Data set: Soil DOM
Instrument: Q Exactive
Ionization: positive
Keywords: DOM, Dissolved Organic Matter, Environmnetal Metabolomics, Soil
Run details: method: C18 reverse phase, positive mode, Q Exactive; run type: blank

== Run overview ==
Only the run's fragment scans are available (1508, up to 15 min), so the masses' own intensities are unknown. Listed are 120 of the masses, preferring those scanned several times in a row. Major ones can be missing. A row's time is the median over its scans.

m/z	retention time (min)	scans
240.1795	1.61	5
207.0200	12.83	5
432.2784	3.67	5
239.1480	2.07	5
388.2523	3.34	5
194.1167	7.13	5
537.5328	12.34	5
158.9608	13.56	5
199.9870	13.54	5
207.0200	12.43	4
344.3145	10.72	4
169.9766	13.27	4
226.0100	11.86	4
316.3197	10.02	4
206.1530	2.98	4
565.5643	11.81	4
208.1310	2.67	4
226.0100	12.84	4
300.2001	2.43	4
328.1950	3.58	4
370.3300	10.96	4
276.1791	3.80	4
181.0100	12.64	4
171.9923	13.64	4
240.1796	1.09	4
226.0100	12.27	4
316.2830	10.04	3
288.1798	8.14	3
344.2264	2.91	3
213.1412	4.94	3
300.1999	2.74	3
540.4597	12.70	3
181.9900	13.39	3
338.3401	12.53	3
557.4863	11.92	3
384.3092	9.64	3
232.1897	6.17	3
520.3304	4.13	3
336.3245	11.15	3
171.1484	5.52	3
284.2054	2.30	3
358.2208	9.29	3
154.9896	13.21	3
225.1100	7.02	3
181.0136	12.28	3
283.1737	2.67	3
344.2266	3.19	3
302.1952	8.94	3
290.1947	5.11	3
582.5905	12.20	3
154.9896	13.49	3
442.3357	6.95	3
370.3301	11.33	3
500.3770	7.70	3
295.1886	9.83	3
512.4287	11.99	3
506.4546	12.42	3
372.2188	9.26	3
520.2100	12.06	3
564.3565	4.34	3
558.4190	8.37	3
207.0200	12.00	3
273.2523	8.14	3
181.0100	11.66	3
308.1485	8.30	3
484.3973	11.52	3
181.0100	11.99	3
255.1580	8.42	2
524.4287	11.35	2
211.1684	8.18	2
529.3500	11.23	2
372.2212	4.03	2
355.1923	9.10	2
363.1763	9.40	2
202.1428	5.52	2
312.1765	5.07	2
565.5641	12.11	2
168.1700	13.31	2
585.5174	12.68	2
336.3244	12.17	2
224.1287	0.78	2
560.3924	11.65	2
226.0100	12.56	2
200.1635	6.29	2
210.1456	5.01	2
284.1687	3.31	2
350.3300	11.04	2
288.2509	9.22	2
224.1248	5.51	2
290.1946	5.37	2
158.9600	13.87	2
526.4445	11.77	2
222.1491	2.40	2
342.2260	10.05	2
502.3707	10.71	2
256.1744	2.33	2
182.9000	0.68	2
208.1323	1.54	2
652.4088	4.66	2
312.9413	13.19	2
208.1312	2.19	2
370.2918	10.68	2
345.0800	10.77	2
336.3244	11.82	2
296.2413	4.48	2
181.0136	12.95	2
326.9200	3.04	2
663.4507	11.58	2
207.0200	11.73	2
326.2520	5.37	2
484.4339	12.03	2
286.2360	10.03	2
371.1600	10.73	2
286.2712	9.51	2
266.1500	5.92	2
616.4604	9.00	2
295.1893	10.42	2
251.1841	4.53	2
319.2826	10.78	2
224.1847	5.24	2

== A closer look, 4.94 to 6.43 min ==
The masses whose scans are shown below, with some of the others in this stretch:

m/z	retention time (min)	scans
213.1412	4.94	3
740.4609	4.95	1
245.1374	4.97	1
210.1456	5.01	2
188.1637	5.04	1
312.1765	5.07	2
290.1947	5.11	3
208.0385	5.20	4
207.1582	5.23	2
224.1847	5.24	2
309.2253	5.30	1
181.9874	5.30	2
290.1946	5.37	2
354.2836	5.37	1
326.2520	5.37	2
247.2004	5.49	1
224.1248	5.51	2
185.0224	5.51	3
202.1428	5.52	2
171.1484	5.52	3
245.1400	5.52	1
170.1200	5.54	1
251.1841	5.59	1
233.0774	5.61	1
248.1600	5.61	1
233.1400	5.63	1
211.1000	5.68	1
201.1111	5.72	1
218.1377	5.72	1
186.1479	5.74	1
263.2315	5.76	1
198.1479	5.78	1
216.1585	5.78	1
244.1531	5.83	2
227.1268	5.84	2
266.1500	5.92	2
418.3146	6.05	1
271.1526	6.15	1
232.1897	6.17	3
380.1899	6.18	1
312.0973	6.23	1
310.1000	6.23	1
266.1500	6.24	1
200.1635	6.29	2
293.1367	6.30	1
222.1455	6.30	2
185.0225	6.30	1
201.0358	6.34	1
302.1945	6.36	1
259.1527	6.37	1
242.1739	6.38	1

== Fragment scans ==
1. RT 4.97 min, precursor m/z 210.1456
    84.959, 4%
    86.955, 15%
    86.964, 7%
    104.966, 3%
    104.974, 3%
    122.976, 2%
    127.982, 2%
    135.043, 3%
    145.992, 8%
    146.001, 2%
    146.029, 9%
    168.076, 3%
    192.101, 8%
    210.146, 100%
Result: The ion is C10H21NNaO2+. Another ion of the same compound would help confirm this.

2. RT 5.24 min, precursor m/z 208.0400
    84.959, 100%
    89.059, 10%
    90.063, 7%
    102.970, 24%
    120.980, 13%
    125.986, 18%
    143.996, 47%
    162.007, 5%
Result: Reads as inorganic or metal-containing ion.

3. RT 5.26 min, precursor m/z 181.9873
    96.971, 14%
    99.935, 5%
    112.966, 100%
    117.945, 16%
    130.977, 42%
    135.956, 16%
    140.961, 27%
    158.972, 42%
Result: Reads as inorganic or metal-containing ion.

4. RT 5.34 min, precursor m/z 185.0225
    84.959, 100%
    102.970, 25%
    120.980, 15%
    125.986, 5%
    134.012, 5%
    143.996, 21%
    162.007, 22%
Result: Reads as calcium adduct ion (CaC5H9N2O3+).

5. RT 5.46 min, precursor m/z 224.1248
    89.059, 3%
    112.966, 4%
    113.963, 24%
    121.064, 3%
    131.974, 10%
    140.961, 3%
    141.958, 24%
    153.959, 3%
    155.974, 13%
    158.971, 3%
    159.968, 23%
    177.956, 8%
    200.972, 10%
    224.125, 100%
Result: The ion is C10H19NNaO3+. Another ion of the same compound would help confirm this.

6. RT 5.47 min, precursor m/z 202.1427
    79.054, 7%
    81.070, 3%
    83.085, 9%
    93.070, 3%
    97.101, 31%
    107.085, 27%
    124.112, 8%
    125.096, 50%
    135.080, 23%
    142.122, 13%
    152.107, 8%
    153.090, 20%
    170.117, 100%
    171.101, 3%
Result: The ion is C10H20NO3+.
Fragment ions: 170.117 = C9H16NO2+ | 153.090 = C9H13O2+ | 152.107 = C9H14NO+ | 142.122 = C8H16NO+ | 135.080 = C9H11O+ | 125.096 = C8H13O+ | 124.112 = C8H14N+ | 107.085 = C8H11+ | 97.101 = C7H13+ | 83.085 = C6H11+ | 79.054 = C6H7+

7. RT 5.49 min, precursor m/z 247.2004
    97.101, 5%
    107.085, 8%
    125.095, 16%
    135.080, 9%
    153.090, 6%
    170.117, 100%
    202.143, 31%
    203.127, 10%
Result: Tentative composition C12H27N2O3+.
Fragment ions: 202.143 = C10H20NO3+ | 170.117 = C9H16NO2+ | 135.080 = C9H11O+ | 125.095 = C8H13O+ | 107.085 = C8H11+ | 97.101 = C7H13+

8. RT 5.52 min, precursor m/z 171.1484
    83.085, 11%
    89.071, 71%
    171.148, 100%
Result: Ion C9H19N2O+, likely [M+H]+ of C9H18N2O; structure open.
Chance of each structure for C9H18N2O [M+H]+: 2-amino-N-cyclohexylpropanamide, CC(N)C(=O)NC1CCCCC1, p=8% | 2-(methylamino)-N-(1-methylcyclopentyl)acetamide, CNCC(=O)NC1(C)CCCC1, p=4% | 1-Cyclohexyl-3-ethylurea, CCNC(=O)NC1CCCCC1, p=4% | none of these, p=84%
Fragment ions: 171.148 = precursor | 89.071 = C3H9N2O+ | 83.085 = C6H11+

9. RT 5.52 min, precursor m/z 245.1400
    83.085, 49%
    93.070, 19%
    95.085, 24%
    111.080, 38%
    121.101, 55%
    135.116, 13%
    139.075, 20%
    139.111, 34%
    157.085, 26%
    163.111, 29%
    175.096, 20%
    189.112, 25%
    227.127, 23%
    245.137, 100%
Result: Low-mass fragments fit 139.111 C9H15O+, 135.116 C10H15+, 121.101 C9H13+, 111.080 C7H11O+, 95.085 C7H11+, 93.070 C7H9+, 83.085 C6H11+.

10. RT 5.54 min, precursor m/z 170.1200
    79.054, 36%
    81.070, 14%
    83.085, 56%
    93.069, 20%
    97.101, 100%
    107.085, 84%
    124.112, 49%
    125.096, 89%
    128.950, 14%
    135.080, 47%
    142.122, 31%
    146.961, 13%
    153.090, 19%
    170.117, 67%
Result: Unknown.

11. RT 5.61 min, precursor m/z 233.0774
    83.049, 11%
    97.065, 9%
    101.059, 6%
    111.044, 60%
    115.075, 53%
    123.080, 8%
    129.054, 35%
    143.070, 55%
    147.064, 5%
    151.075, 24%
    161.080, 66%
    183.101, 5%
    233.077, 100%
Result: Tentative composition C11H14NaO4+.
Fragment ions: 233.077 = precursor | 161.080 = C7H13O4+ | 151.075 = C9H11O2+ | 147.064 = C6H11O4+ | 143.070 = C7H11O3+ | 129.054 = C6H9O3+ | 123.080 = C8H11O+ | 115.075 = C6H11O2+ | 111.044 = C6H7O2+ | 101.059 = C5H9O2+ | 97.065 = C6H9O+ | 83.049 = C5H7O+

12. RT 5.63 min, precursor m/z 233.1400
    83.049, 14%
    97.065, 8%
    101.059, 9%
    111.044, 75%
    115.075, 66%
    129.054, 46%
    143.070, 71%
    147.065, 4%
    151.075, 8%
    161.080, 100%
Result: Low-mass fragments fit 97.065 C6H9O+, 83.049 C5H7O+.

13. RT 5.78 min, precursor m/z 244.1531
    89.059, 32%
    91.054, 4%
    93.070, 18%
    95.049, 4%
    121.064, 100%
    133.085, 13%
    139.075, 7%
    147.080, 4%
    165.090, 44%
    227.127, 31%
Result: The ion is C12H22NO4+.
Fragment ions: 227.127 = C12H19O4+ | 165.090 = C10H13O2+ | 147.080 = C10H11O+ | 139.075 = C8H11O2+ | 133.085 = C6H13O3+ | 121.064 = C8H9O+ | 93.070 = C7H9+ | 91.054 = C7H7+ | 89.059 = C4H9O2+

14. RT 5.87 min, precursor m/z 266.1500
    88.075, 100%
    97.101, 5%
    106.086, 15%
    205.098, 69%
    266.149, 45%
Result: Low-mass fragments fit 106.086 C4H12NO2+, 88.075 C4H10NO+.

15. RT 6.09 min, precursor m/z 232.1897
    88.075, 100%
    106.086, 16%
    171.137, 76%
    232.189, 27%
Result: The ion is C12H26NO3+.
Fragment ions: 232.189 = precursor | 171.137 = C10H19O2+ | 106.086 = C4H12NO2+ | 88.075 = C4H10NO+

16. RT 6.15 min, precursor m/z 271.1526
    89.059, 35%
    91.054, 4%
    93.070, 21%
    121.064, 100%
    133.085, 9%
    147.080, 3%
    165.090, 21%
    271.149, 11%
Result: [M+H]+ of C14H22O5, probably 2-[2-[2-(2-phenoxyethoxy)ethoxy]ethoxy]ethanol, OCCOCCOCCOCCOc1ccccc1. Likely class: Phenol ethers.
Chance of each structure for C14H22O5 [M+H]+: 2-[2-[2-(2-phenoxyethoxy)ethoxy]ethoxy]ethanol, OCCOCCOCCOCCOc1ccccc1, p=77% | none of these, p=23%
Fragment ions: 165.090 = C10H13O2+ from *CCOCCOc1ccccc1 | 133.085 = C6H13O3+ from *CCOCCOCCO | 121.064 = C8H9O+ from *CCOc1ccccc1 | 93.070 = C7H9+ | 91.054 = C7H7+ | 89.059 = C4H9O2+ from *CCOCCO

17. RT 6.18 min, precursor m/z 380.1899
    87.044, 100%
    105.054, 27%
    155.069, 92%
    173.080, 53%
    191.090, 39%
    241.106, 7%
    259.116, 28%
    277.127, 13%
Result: [M+NH4]+ of C16H26O9, probably CC(O)CC(=O)OC(C)CC(=O)OC(C)CC(=O)OC(C)CC(=O)O.
Chance of each structure for C16H26O9 [M+NH4]+: CC(O)CC(=O)OC(C)CC(=O)OC(C)CC(=O)OC(C)CC(=O)O, p=71% | none of these, p=29%
Fragment ions: 277.127 = C12H21O7+ | 259.116 = C12H19O6+ | 191.090 = C8H15O5+ | 173.080 = C8H13O4+ | 155.069 = C8H11O3+ | 105.054 = C4H9O3+ | 87.044 = C4H7O2+

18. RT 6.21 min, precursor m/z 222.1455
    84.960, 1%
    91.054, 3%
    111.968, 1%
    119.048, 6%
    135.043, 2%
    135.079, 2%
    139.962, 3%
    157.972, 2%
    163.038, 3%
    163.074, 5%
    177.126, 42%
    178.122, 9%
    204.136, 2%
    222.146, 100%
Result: The ion is C11H21NNaO2+. Another ion of the same compound would help confirm this.

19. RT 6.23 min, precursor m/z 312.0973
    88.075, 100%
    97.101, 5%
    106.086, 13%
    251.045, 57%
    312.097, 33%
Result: Low-mass fragments fit 106.086 C4H12NO2+, 88.075 C4H10NO+.

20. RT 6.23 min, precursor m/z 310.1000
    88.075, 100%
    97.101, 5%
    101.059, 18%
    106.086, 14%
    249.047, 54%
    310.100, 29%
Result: Low-mass fragments fit 106.086 C4H12NO2+, 101.059 C5H9O2+, 97.101 C7H13+, 88.075 C4H10NO+.

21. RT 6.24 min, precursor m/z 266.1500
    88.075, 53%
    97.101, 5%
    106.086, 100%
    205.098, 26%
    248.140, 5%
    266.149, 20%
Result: Low-mass fragments fit 106.086 C4H12NO2+, 88.075 C4H10NO+. Tentative formulas, best first: C11H25NO4P+, score 0.19.

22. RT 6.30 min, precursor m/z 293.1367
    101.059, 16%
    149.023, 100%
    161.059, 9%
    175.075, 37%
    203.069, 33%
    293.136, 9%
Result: The ion is C16H21O5+.
Fragment ions: 293.136 = precursor | 203.069 = C12H11O3+ | 175.075 = C11H11O2+ | 161.059 = C10H9O2+ | 149.023 = C8H5O3+ | 101.059 = C5H9O2+

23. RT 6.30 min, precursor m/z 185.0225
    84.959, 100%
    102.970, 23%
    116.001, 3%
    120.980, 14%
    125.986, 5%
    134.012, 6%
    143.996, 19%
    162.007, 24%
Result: Reads as calcium adduct ion (CaC5H9N2O3+).

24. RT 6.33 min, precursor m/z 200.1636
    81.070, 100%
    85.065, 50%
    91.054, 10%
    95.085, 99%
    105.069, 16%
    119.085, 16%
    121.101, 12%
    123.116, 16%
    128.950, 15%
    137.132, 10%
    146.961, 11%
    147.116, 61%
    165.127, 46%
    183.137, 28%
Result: The ion is C11H22NO2+.
Fragment ions: 183.137 = C11H19O2+ | 165.127 = C11H17O+ | 147.116 = C11H15+ | 137.132 = C10H17+ | 123.116 = C9H15+ | 121.101 = C9H13+ | 119.085 = C9H11+ | 105.069 = C8H9+ | 95.085 = C7H11+ | 91.054 = C7H7+ | 85.065 = C5H9O+ | 81.070 = C6H9+

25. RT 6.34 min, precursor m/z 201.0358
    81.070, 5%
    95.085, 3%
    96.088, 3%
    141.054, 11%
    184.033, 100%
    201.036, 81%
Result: The ion is C12H9OS+.
Chance of each structure for C12H8OS [M+H]+: Dibenzothiophene 5-Oxide, [O-][s+]1c2ccccc2c2ccccc21, p=47% | none of these, p=53%
Fragment ions: 201.036 = precursor | 184.033 = C12H8S+•

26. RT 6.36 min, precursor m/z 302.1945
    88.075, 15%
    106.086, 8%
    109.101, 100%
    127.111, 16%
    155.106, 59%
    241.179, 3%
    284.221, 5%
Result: Ion C15H28NO5+, likely [M+NH4]+ of C15H24O5; structure open.
Fragment ions: 155.106 = C9H15O2+ | 127.111 = C8H15O+ | 109.101 = C8H13+

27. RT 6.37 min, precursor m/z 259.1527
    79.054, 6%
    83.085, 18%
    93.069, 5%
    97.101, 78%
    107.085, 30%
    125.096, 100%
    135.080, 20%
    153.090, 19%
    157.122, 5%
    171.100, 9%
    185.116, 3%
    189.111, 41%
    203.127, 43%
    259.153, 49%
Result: The ion is C13H23O5+.
Fragment ions: 259.153 = precursor | 203.127 = C10H19O4+ | 189.111 = C9H17O4+ | 171.100 = C9H15O3+ | 157.122 = C9H17O2+ | 153.090 = C9H13O2+ | 135.080 = C9H11O+ | 125.096 = C8H13O+ | 107.085 = C8H11+ | 97.101 = C7H13+ | 93.069 = C7H9+ | 83.085 = C6H11+ | 79.054 = C6H7+

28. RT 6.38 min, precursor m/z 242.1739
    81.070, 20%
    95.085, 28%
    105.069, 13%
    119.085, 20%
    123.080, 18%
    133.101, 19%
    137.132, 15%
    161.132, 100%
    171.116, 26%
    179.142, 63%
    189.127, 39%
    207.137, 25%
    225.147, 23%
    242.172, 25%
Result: The ion is C13H24NO3+.
Fragment ions: 242.172 = precursor | 225.147 = C13H21O3+ | 207.137 = C13H19O2+ | 189.127 = C13H17O+ | 179.142 = C12H19O+ | 171.116 = C13H15+ | 161.132 = C12H17+ | 137.132 = C10H17+ | 133.101 = C10H13+ | 123.080 = C8H11O+ | 119.085 = C9H11+ | 105.069 = C8H9+ | 95.085 = C7H11+ | 81.070 = C6H9+

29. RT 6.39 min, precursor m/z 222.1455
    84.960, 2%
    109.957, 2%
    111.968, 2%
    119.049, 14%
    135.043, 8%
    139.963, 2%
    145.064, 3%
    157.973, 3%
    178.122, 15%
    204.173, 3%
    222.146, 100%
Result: The ion is C11H21NNaO2+. Another ion of the same compound would help confirm this.

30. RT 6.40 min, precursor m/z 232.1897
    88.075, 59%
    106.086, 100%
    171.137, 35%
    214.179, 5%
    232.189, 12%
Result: [M+H]+ of C12H25NO3, probably N,N-bis(2-hydroxyethyl)octanamide, CCCCCCCC(=O)N(CCO)CCO.
Chance of each structure for C12H25NO3 [M+H]+: N,N-bis(2-hydroxyethyl)octanamide, CCCCCCCC(=O)N(CCO)CCO, p=78% | none of these, p=22%
Fragment ions: 232.189 = precursor | 214.179 = C12H24NO2+ | 171.137 = C10H19O2+ | 106.086 = C4H12NO2+ from *N(CCO)CCO | 88.075 = C4H10NO+

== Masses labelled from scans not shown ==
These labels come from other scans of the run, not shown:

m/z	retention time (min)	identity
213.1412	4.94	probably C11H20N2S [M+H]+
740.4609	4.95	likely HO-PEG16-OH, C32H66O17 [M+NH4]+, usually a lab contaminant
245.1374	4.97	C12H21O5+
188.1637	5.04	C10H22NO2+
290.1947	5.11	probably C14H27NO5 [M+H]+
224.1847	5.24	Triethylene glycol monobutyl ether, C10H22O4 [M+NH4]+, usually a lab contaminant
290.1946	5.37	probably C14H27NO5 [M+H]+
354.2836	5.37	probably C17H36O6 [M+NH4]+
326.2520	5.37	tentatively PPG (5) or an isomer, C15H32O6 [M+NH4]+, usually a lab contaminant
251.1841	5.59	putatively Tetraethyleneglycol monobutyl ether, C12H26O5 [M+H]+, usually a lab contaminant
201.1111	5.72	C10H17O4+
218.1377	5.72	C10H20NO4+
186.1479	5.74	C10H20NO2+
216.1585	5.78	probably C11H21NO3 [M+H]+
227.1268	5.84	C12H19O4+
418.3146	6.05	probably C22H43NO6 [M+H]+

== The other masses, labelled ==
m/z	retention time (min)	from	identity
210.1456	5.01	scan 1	probably C10H21NNaO2+
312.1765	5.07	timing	probably [M+Na]+ of the molecule that gives 290.1947 (C14H27NO5)
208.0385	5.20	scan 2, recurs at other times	probably an inorganic or metal-containing ion (perhaps background, or a peak's tail)
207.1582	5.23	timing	probably [M+H]+ of the molecule that gives 224.1847 (Triethylene glycol monobutyl ether), usually a lab contaminant
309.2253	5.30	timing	probably [M+H]+ of the molecule that gives 326.2520 (tentatively PPG (5) or an isomer), usually a lab contaminant
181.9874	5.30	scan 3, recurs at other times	probably an inorganic or metal-containing ion (perhaps background, or a peak's tail)
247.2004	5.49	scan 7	tentatively C12H27N2O3+
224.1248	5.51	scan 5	probably C10H19NNaO3+
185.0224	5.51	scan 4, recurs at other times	probably a calcium adduct ion (perhaps background, or a peak's tail)
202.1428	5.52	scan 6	C10H20NO3+
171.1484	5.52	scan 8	probably C9H18N2O [M+H]+
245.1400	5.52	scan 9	unlabelled
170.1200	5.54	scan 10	unlabelled
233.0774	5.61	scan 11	tentatively C11H14NaO4+
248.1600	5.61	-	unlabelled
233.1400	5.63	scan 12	unlabelled
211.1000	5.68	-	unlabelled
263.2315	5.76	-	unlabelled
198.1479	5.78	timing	probably [M+H-H2O]+ of the molecule that gives 216.1585 (C11H21NO3)
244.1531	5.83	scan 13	C12H22NO4+
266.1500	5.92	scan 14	unlabelled
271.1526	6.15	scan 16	likely 2-[2-[2-(2-phenoxyethoxy)ethoxy]ethoxy]ethanol, C14H22O5 [M+H]+, usually a lab contaminant
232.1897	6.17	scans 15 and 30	likely N,N-bis(2-hydroxyethyl)octanamide, C12H25NO3 [M+H]+, usually a lab contaminant
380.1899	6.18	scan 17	likely CC(O)CC(=O)OC(C)CC(=O)OC(C)CC(=O)OC(C)CC(=O)O, C16H26O9 [M+NH4]+
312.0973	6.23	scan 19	unlabelled
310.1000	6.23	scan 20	unlabelled
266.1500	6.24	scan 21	unlabelled
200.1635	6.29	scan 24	C11H22NO2+
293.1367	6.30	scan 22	C16H21O5+
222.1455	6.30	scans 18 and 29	probably C11H21NNaO2+
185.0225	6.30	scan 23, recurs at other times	probably a calcium adduct ion (perhaps background, or a peak's tail)
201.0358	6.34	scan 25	C12H9OS+
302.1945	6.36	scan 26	probably C15H24O5 [M+NH4]+
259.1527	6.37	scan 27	C13H23O5+
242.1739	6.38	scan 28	C13H24NO3+

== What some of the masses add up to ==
- At 5.11 min, 2 masses probably come from one molecule, C14H27NO5: 290.1947 [M+H]+ and 312.1765 [M+Na]+.
- At 5.24 min, 2 masses probably come from one molecule, Triethylene glycol monobutyl ether (C10H22O4), usually a lab contaminant: 224.1847 [M+NH4]+ and 207.1582 [M+H]+.
- At 5.37 min, 2 masses probably come from one molecule, tentatively PPG (5) or an isomer (C15H32O6), usually a lab contaminant: 326.2520 [M+NH4]+ and 309.2253 [M+H]+.
- At 5.78 min, 2 masses probably come from one molecule, C11H21NO3: 216.1585 [M+H]+ and 198.1479 [M+H-H2O]+.